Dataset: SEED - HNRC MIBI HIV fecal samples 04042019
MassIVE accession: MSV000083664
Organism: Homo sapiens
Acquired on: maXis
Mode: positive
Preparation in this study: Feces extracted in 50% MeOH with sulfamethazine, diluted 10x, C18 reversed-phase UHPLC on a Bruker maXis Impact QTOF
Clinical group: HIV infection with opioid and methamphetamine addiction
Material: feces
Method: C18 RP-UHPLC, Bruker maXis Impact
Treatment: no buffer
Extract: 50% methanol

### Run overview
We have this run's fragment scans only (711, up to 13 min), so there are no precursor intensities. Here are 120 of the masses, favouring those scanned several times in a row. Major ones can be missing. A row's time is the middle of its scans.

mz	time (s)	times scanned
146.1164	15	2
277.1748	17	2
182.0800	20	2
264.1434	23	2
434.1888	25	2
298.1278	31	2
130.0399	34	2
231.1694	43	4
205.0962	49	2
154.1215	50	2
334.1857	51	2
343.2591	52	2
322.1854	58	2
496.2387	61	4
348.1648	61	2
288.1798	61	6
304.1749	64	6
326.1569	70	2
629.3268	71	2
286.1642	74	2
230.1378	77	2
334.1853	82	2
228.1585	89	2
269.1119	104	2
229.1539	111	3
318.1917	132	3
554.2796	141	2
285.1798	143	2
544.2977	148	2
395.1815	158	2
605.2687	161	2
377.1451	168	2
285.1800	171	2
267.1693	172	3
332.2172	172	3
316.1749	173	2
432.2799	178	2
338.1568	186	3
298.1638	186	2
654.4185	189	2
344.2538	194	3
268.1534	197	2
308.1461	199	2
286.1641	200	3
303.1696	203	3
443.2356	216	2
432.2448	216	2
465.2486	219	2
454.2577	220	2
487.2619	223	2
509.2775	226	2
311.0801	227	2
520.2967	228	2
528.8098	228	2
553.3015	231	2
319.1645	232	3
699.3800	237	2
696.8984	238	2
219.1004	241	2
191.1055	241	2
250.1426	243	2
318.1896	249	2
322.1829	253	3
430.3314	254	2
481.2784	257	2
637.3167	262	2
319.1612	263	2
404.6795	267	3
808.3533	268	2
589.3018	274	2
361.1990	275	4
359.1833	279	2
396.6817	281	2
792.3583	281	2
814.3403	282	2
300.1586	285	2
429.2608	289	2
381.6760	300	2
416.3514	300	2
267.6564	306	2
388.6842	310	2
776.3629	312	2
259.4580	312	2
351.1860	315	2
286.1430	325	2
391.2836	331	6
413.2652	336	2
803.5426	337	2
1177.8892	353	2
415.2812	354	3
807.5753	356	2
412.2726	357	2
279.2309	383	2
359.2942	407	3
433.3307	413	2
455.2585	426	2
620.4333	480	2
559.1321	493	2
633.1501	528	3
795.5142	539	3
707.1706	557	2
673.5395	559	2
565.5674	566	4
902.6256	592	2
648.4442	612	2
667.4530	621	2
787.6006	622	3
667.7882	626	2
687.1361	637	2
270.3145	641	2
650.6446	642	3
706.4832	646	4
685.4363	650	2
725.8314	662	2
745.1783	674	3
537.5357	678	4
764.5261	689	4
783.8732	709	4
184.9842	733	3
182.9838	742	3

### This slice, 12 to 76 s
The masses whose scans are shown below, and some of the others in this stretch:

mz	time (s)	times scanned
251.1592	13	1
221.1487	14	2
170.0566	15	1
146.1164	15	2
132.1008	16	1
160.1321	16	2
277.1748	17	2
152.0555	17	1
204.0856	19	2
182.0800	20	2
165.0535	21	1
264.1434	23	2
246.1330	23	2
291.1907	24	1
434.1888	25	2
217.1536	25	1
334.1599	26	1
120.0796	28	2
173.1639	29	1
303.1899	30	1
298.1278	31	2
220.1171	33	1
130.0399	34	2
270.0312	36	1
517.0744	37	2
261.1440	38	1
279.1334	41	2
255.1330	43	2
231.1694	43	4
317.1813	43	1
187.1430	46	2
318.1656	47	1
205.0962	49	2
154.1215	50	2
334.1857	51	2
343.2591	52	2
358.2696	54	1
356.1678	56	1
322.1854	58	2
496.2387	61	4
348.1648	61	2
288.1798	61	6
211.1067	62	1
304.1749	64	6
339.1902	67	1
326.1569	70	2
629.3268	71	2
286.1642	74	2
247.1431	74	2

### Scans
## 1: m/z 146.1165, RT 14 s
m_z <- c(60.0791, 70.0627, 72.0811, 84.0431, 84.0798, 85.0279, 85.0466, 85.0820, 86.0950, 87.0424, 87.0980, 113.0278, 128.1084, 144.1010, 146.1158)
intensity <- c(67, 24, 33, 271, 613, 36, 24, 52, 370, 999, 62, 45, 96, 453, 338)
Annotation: [M]+ of C7H16NO2; best candidate, uncertain: Acetylcholine, CC(=O)OCC[N+](C)(C)C. Confidence 0.55.
Possible structures for C7H16NO2 [M]+ (probability): Acetylcholine, CC(=O)OCC[N+](C)(C)C (55%) | Deoxycarnitine, C[N+](C)(C)CCCC(=O)O (9%) | something else (36%)
Assigned peaks: 146.1158: precursor | 87.0424: C4H7O2+ | 86.0950: C5H12N+ | 84.0798: C5H10N+ | 84.0431: C4H6NO+

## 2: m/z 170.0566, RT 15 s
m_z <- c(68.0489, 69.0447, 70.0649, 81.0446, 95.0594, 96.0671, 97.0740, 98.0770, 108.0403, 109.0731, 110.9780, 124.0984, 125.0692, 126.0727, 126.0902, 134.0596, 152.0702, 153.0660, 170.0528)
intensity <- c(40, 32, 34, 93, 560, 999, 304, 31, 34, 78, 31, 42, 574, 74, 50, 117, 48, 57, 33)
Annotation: Fragments with one fitting formula: 95.0594 C5H7N2+, 81.0446 C4H5N2+.

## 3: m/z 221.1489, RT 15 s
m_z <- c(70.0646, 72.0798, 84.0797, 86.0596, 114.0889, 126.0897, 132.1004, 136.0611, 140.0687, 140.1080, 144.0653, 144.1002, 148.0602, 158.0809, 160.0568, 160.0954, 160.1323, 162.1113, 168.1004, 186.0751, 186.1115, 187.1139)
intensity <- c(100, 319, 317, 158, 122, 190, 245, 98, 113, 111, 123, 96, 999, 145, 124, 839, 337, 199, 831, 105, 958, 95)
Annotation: Likely formula C9H20N2O4 ([M+H]+, ion C9H21N2O4+). A better scan would help confirm this. Confidence 0.88.
Possible structures for C9H20N2O4 [M+H]+ (probability): NCCCCNCC(=O)C(O)C(O)CO (in silico) (16%) | something else (84%)
Assigned peaks: 186.1115: C9H16NO3+ | 168.1004: C9H14NO2+ | 162.1113: C7H16NO3+ | 160.1323: C8H18NO2+ | 160.0954: C7H14NO3+ | 148.0602: C5H10NO4+ | 144.1002: C7H14NO2+ | 144.0653: C6H10NO3+ | 140.0687: C7H10NO2+ | 132.1004: C6H14NO2+ | 126.0897: C7H12NO+ | 86.0596: C4H8NO+ | 84.0797: C5H10N+ | 72.0798: C4H10N+ | 70.0646: C4H8N+

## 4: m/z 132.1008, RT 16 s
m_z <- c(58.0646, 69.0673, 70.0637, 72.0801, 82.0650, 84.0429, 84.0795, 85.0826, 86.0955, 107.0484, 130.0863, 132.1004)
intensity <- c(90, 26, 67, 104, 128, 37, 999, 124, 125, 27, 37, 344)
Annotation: Likely formula C6H13NO2 ([M+H]+, ion C6H14NO2+). Confidence 0.86.
Possible structures for C6H13NO2 [M+H]+ (probability): N-Methylvaline, CNC(C(=O)O)C(C)C (9%) | Leucine, CC(C)CC(N)C(=O)O (8%) | something else (83%)
Assigned peaks: 132.1004: precursor | 86.0955: C5H12N+ | 84.0795: C5H10N+ | 82.0650: C5H8N+ | 72.0801: C4H10N+ | 70.0637: C4H8N+ | 58.0646: C3H8N+

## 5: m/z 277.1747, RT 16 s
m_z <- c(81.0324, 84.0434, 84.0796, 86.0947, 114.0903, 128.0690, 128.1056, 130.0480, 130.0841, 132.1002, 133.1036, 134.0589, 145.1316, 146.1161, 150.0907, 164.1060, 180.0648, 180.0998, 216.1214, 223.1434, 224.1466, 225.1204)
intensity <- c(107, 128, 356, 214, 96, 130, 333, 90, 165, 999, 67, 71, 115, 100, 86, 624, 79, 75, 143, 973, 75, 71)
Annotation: Likely formula C12H24N2O5 ([M+H]+, ion C12H25N2O5+). Confidence 0.86.
Possible structures for C12H24N2O5 [M+H]+ (probability): CC(=O)NCCCCCNCC(=O)C(O)C(O)CO (in silico) (14%) | CC(=O)NCCCCCNCC1(O)OCC(O)C1O (in silico) (4%) | CC(=O)NCCCCCNCC1OC(O)C(O)C1O (in silico) (3%) | something else (79%)
Assigned peaks: 225.1204: C11H17N2O3+ | 223.1434: C12H19N2O2+ | 216.1214: C10H18NO4+ | 180.0998: C10H14NO2+ | 164.1060: C10H14NO+ | 150.0907: C9H12NO+ | 146.1161: C7H16NO2+ | 145.1316: C7H17N2O+ | 134.0589: C8H8NO+ | 132.1002: C6H14NO2+ | 130.0841: C6H12NO2+ | 130.0480: C5H8NO3+ | 128.1056: C7H14NO+ | 128.0690: C6H10NO2+ | 114.0903: C6H12NO+ | 86.0947: C5H12N+ | 84.0796: C5H10N+ | 84.0434: C4H6NO+ | 81.0324: C5H5O+

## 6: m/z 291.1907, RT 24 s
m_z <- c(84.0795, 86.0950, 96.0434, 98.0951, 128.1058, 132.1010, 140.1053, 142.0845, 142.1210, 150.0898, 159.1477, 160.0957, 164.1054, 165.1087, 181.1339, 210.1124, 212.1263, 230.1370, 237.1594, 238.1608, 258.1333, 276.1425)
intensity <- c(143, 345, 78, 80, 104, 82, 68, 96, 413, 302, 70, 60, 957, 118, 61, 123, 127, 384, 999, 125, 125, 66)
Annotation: Fragments with one fitting formula: 132.1010 C6H14NO2+, 98.0951 C6H12N+, 86.0950 C5H12N+, 84.0795 C5H10N+.

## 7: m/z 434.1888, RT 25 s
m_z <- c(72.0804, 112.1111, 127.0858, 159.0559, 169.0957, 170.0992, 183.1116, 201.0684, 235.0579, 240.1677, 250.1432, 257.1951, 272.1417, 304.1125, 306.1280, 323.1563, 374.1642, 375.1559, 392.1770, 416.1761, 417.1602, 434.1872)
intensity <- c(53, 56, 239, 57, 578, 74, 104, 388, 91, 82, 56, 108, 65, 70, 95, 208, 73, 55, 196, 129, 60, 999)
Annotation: Likely formula C17H31N5O4S2 ([M+H]+, ion C17H32N5O4S2+). Confidence 0.84. Likely class: Carboxylic acids and derivatives.
Assigned peaks: 434.1872: precursor | 417.1602: C17H29N4O4S2+ | 416.1761: C17H30N5O3S2+ | 374.1642: C15H28N5O2S2+ | 306.1280: C12H24N3O2S2+ | 304.1125: C12H22N3O2S2+ | 257.1951: C12H25N4O2+ | 240.1677: C12H22N3O2+ | 183.1116: C9H15N2O2+ | 169.0957: C8H13N2O2+ | 127.0858: C6H11N2O+ | 112.1111: C7H14N+ | 72.0804: C4H10N+

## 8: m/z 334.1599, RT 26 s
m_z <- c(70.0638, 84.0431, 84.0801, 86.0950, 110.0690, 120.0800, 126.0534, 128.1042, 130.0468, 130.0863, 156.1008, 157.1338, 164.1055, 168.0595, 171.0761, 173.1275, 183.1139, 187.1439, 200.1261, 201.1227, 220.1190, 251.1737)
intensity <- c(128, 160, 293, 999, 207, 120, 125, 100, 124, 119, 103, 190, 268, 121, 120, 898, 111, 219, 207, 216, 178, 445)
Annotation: Fragments with one fitting formula: 156.1008 C8H14NO2+, 120.0800 C8H10N+, 86.0950 C5H12N+, 84.0801 C5H10N+, 84.0431 C4H6NO+, 70.0638 C4H8N+.

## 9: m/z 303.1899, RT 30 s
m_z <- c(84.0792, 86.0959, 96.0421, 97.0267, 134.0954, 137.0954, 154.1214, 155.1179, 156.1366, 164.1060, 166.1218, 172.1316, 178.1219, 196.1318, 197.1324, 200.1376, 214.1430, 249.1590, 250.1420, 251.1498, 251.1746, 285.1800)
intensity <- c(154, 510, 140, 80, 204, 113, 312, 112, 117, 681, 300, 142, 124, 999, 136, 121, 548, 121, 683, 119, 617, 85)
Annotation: [M+H]+ of C14H26N2O5; best candidate, uncertain: COCC(=O)NCC1OC(CO)C(O)C1N1CCCCC1. Confidence 0.68.
Possible structures for C14H26N2O5 [M+H]+ (probability): COCC(=O)NCC1OC(CO)C(O)C1N1CCCCC1 (68%) | something else (32%)
Assigned peaks: 285.1800: C14H25N2O4+ | 251.1498: C14H21NO3+• | 250.1420: C14H20NO3+ | 249.1590: C14H21N2O2+ | 214.1430: C11H20NO3+ | 196.1318: C11H18NO2+ | 178.1219: C11H16NO+ | 172.1316: C9H18NO2+ | 166.1218: C10H16NO+ | 164.1060: C10H14NO+ | 156.1366: C9H18NO+ | 154.1214: C9H16NO+ | 137.0954: C9H13O+ | 134.0954: C9H12N+ | 97.0267: C5H5O2+ | 86.0959: C5H12N+ | 84.0792: C5H10N+

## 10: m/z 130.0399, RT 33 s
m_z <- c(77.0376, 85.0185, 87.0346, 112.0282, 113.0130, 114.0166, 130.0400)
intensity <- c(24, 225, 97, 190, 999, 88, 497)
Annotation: Likely 5-Fluorocytosine, Nc1[nH]c(=O)ncc1F (C4H4FN3O, [M+H]+). Confidence 0.74. Likely class: Diazines.
Possible structures for C4H4FN3O [M+H]+ (probability): 5-Fluorocytosine, Nc1[nH]c(=O)ncc1F (74%) | something else (26%)
Assigned peaks: 130.0400: precursor | 113.0130: C4H2FN2O+ | 87.0346: C3H4FN2+ | 85.0185: C3H2FN2+

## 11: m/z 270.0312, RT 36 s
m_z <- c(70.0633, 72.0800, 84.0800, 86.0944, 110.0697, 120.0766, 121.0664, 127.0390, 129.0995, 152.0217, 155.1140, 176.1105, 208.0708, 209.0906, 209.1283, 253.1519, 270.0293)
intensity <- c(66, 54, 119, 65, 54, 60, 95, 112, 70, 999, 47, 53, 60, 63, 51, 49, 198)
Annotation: Likely Emtricitabine, Nc1nc(=O)n(C2CSC(CO)O2)cc1F (C8H10FN3O3S, [M+Na]+). Confidence 0.81. Likely class: Nucleoside and nucleotide analogues. A better scan would help confirm this.
Possible structures for C8H10FN3O3S [M+Na]+ (probability): Emtricitabine, Nc1nc(=O)n(C2CSC(CO)O2)cc1F (81%) | something else (19%)
Assigned peaks: 270.0293: precursor | 152.0217: C4H4FN3NaO+ | 110.0697: C5H8N3+ | 84.0800: C5H10N+ | 72.0800: C4H10N+

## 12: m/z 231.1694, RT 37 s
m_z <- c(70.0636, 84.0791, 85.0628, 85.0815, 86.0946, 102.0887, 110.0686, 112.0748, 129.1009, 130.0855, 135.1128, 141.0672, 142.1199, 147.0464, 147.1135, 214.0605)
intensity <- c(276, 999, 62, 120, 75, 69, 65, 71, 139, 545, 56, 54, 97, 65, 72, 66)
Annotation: Likely formula C11H22N2O3 ([M+H]+, ion C11H23N2O3+). Confidence 0.87. Likely class: Carboxylic acids and derivatives. A better scan would help confirm this.
Possible structures for C11H22N2O3 [M+H]+ (probability): Lys-C5:0, CCCCC(=O)NC(CCCCN)C(=O)O (in silico) (6%) | 6-amino-2-(2-methylbutanoylamino)hexanoic acid, CCC(C)C(=O)NC(CCCCN)C(=O)O (4%) | 6-amino-2-(3-methylbutanoylamino)hexanoic acid, CC(C)CC(=O)NC(CCCCN)C(=O)O (3%) | something else (87%)
Assigned peaks: 130.0855: C6H12NO2+ | 129.1009: C6H13N2O+ | 112.0748: C6H10NO+ | 84.0791: C5H10N+ | 70.0636: C4H8N+

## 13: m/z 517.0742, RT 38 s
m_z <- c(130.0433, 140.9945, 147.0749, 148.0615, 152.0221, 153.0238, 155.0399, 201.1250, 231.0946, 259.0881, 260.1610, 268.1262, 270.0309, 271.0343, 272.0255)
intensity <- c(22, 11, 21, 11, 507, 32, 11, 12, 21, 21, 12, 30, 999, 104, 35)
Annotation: Appears at about the same time as scan 11, and together they fit one molecule, C8H10FN3O3S, as [M+Na]+ there and [2M+Na]+ here. The ion is then C16H20F2N6NaO6S2+.

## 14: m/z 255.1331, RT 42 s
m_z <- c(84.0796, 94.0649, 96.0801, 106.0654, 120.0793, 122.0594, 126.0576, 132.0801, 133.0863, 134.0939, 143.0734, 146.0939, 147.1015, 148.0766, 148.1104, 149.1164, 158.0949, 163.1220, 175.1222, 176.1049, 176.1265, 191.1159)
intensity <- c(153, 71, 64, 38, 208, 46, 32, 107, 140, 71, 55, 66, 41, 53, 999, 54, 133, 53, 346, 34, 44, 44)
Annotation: Likely formula C12H18N2O4 ([M+H]+, ion C12H19N2O4+). Confidence 0.89.
Assigned peaks: 191.1159: C11H15N2O+ | 175.1222: C11H15N2+ | 163.1220: C10H15N2+ | 158.0949: C11H12N+ | 148.1104: C10H14N+ | 132.0801: C9H10N+ | 122.0594: C7H8NO+ | 120.0793: C8H10N+ | 96.0801: C6H10N+ | 94.0649: C6H8N+ | 84.0796: C5H10N+

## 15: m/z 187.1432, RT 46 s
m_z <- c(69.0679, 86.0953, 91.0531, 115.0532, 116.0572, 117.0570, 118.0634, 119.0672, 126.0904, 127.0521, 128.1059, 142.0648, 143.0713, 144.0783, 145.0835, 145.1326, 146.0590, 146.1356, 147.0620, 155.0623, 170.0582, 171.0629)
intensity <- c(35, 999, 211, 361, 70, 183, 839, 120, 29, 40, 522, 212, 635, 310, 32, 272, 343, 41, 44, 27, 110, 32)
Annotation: [M+H]+ of C9H18N2O2; best candidate, uncertain: N-(5-acetamidopentyl)acetamide, CC(=O)NCCCCCNC(C)=O. Some main peaks are unassigned, so the spectrum may be mixed.

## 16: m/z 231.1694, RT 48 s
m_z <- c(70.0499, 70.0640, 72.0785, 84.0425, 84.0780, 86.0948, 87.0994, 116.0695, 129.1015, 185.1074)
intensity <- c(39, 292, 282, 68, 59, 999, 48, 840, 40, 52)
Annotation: [M+H]+ of C11H22N2O3; a weak lead is H-Ile-Val-OH, CCC(C)C(N)C(=O)NC(C(=O)O)C(C)C or something close to it. Confidence 0.59. Likely class: Carboxylic acids and derivatives.
Possible structures for C11H22N2O3 [M+H]+ (probability): H-Ile-Val-OH, CCC(C)C(N)C(=O)NC(C(=O)O)C(C)C (11%) | Leucylvaline, CC(C)CC(N)C(=O)NC(C(=O)O)C(C)C (9%) | something else (80%)
Assigned peaks: 129.1015: C6H13N2O+ | 116.0695: C5H10NO2+ | 86.0948: C5H12N+ | 70.0640: C4H8N+

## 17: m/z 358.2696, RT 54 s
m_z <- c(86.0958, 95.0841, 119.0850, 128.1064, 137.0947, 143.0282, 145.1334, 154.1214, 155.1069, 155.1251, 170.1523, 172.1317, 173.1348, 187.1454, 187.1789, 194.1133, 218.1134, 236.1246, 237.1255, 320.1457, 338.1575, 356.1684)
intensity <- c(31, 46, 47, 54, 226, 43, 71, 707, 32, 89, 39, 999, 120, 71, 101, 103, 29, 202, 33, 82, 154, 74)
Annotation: Fragments with one fitting formula: 128.1064 C7H14NO+. Ranked ion formulas (unconfirmed): C18H36N3O4+ 0.27.

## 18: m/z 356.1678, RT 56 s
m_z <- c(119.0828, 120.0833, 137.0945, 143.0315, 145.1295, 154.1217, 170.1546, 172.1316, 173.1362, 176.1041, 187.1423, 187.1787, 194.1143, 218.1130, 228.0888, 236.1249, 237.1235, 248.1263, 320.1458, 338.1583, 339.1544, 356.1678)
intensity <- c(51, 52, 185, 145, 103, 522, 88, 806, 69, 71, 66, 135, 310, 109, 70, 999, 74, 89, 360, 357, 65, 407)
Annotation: Likely formula C15H27NO7 ([M+Na]+, ion C15H27NNaO7+). Confidence 0.89.
Assigned peaks: 356.1678: precursor | 248.1263: C14H18NO3+ | 218.1130: C11H17NNaO2+ | 194.1143: C9H17NNaO2+ | 176.1041: C9H15NNaO+ | 172.1316: C9H18NO2+ | 154.1217: C9H16NO+ | 137.0945: C9H13O+

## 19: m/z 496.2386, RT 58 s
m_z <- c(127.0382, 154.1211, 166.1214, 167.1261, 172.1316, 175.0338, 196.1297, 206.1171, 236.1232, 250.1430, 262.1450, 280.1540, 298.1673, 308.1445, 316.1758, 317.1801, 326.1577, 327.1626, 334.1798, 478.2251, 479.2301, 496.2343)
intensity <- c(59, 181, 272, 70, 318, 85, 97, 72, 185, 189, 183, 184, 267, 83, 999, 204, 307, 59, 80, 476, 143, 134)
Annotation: Likely formula C21H37NO12 ([M+H]+, ion C21H38NO12+).

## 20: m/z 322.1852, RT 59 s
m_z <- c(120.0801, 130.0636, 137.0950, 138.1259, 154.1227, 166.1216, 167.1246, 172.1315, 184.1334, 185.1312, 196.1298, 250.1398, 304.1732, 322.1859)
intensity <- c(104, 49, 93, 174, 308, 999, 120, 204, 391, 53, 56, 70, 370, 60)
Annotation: Tentative composition C14H28NO7+. Another ion of the same compound would help confirm this. Confidence 0.77.
Assigned peaks: 322.1859: precursor | 304.1732: C14H26NO6+ | 172.1315: C9H18NO2+ | 166.1216: C10H16NO+ | 138.1259: C9H16N+ | 137.0950: C9H13O+ | 130.0636: C9H8N+ | 120.0801: C8H10N+

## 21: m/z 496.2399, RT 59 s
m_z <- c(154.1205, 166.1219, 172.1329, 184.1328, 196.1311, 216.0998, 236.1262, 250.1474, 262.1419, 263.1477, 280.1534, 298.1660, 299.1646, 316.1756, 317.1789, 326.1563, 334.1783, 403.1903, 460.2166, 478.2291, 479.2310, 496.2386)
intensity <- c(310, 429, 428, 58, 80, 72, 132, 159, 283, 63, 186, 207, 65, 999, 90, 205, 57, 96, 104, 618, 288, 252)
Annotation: Likely formula C21H37NO12 ([M+H]+, ion C21H38NO12+).

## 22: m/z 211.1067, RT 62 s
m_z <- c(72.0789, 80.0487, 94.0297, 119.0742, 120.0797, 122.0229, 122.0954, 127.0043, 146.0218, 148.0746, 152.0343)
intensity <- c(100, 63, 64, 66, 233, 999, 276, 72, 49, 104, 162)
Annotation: Likely formula C10H14N2O3 ([M+H]+, ion C10H15N2O3+). Confidence 0.76.
Assigned peaks: 148.0746: C9H10NO+ | 122.0954: C8H12N+ | 122.0229: C6H4NO2+ | 120.0797: C8H10N+ | 80.0487: C5H6N+

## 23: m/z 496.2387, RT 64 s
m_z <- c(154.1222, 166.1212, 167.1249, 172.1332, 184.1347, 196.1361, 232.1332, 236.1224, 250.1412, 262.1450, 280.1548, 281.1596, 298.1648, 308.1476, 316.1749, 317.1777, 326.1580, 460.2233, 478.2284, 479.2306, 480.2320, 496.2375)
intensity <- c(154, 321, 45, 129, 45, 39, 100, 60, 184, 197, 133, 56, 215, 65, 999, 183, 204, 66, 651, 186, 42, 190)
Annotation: Tentative composition C21H38NO12+. A better scan would help confirm this.

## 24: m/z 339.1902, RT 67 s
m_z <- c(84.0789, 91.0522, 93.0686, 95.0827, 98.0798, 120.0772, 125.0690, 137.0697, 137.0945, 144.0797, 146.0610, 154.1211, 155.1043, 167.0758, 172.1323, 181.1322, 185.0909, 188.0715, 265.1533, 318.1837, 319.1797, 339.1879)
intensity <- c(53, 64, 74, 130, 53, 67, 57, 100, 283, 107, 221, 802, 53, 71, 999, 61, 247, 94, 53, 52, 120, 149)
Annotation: Fragments with one fitting formula: 172.1323 C9H18NO2+, 144.0797 C10H10N+, 93.0686 C7H9+. Ranked ion formulas (unconfirmed): C17H27N2O5+ 0.40.

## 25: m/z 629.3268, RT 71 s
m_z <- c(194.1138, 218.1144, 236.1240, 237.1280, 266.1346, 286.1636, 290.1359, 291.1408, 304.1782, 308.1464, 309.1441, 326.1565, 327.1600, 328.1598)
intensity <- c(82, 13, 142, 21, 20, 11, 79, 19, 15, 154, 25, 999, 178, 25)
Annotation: Likely formula C14H25NO6 ([2M+Na]+, ion C28H50N2NaO12+). Another ion of the same compound would help confirm this. Confidence 0.81.
Assigned peaks: 308.1464: C16H22NO5+ | 290.1359: C16H20NO4+ | 236.1240: C11H19NNaO3+ | 194.1138: C9H17NNaO2+

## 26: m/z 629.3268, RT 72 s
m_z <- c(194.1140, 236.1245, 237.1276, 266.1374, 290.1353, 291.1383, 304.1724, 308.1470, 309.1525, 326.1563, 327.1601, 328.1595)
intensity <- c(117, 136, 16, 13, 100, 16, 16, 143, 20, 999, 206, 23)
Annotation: Tentative composition C28H50N2NaO12+. Another ion of the same compound would help confirm this. Confidence 0.72.
Assigned peaks: 308.1470: C16H22NO5+ | 236.1245: C11H19NNaO3+ | 194.1140: C9H17NNaO2+

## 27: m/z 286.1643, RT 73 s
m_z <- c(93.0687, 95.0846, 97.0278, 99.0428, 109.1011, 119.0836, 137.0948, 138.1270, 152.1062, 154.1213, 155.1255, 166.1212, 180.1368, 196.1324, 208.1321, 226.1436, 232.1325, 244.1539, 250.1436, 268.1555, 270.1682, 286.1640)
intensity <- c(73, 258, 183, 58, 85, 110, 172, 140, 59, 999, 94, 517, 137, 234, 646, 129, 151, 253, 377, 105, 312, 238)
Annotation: Comes out with scan 25, and together they fit one molecule, C14H25NO6, as [2M+Na]+ there and [M+H-H2O]+ here. So this ion is probably C14H24NO5+.
Assigned peaks: 286.1640: precursor | 232.1325: C14H18NO2+ | 208.1321: C12H18NO2+ | 196.1324: C11H18NO2+ | 180.1368: C11H18NO+ | 166.1212: C10H16NO+ | 154.1213: C9H16NO+ | 152.1062: C9H14NO+ | 138.1270: C9H16N+ | 137.0948: C9H13O+ | 119.0836: C9H11+ | 109.1011: C8H13+ | 99.0428: C5H7O2+ | 97.0278: C5H5O2+ | 95.0846: C7H11+ | 93.0687: C7H9+

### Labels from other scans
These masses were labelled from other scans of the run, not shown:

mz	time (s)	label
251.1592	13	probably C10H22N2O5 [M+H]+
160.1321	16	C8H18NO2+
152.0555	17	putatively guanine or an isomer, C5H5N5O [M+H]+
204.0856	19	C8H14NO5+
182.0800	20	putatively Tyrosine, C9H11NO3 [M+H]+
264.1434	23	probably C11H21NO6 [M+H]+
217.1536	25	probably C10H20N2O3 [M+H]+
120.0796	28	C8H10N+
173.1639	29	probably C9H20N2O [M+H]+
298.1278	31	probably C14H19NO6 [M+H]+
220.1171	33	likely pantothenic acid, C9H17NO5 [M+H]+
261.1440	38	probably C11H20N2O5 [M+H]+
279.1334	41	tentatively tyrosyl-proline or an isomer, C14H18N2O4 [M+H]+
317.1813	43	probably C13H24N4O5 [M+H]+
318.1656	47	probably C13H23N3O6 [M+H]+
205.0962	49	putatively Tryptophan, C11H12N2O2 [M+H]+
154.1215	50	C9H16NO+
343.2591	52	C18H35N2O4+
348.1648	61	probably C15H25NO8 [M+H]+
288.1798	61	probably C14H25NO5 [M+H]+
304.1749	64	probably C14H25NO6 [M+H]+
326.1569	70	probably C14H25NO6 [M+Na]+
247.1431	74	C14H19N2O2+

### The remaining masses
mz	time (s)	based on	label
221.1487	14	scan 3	probably C9H20N2O4 [M+H]+
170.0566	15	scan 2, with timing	probably [M+K]+ of the molecule that gives 132.1008 (C6H13NO2)
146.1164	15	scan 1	tentatively Acetylcholine, C7H16NO2 [M]+
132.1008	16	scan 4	probably C6H13NO2 [M+H]+
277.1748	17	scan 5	probably C12H24N2O5 [M+H]+
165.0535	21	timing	probably [M+H-NH3]+ of the molecule that gives 182.0800 (putatively Tyrosine)
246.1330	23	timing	probably [M+H-H2O]+ of the molecule that gives 264.1434 (C11H21NO6)
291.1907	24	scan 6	not assigned
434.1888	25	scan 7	probably C17H31N5O4S2 [M+H]+
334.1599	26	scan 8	not assigned
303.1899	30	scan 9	tentatively COCC(=O)NCC1OC(CO)C(O)C1N1CCCCC1, C14H26N2O5 [M+H]+
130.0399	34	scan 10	likely 5-Fluorocytosine, C4H4FN3O [M+H]+
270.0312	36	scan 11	likely Emtricitabine, C8H10FN3O3S [M+Na]+
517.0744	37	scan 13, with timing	probably [2M+Na]+ of the molecule that gives 270.0312 (likely Emtricitabine)
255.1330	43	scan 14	probably C12H18N2O4 [M+H]+
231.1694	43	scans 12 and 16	tentatively H-Ile-Val-OH or an isomer, C11H22N2O3 [M+H]+
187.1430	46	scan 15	tentatively N-(5-acetamidopentyl)acetamide, C9H18N2O2 [M+H]+ (the spectrum may be mixed)
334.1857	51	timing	probably [M+H]+ of the molecule that gives 356.1678 (C15H27NO7)
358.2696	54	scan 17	not assigned
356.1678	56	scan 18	probably C15H27NO7 [M+Na]+
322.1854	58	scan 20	tentatively C14H28NO7+
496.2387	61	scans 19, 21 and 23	probably C21H37NO12 [M+H]+
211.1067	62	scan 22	probably C10H14N2O3 [M+H]+
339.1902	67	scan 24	not assigned
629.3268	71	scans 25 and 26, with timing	probably [2M+Na]+ of the molecule that gives 326.1569 (C14H25NO6)
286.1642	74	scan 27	probably C14H23NO5 [M+H]+

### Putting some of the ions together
- At 16 s, 2 masses probably come from one molecule, C6H13NO2: 132.1008 [M+H]+ and 170.0566 [M+K]+.
- At 20 s, 2 masses probably come from one molecule, putatively Tyrosine (C9H11NO3): 182.0800 [M+H]+ and 165.0535 [M+H-NH3]+.
- At 23 s, 2 masses probably come from one molecule, C11H21NO6: 264.1434 [M+H]+ and 246.1330 [M+H-H2O]+.
- At 36 s, 2 masses probably come from one molecule, likely Emtricitabine (C8H10FN3O3S): 270.0312 [M+Na]+ and 517.0744 [2M+Na]+.
- At 56 s, 2 masses probably come from one molecule, C15H27NO7: 356.1678 [M+Na]+ and 334.1857 [M+H]+.
- At 70 s, 2 masses probably come from one molecule, C14H25NO6: 326.1569 [M+Na]+ and 629.3268 [2M+Na]+.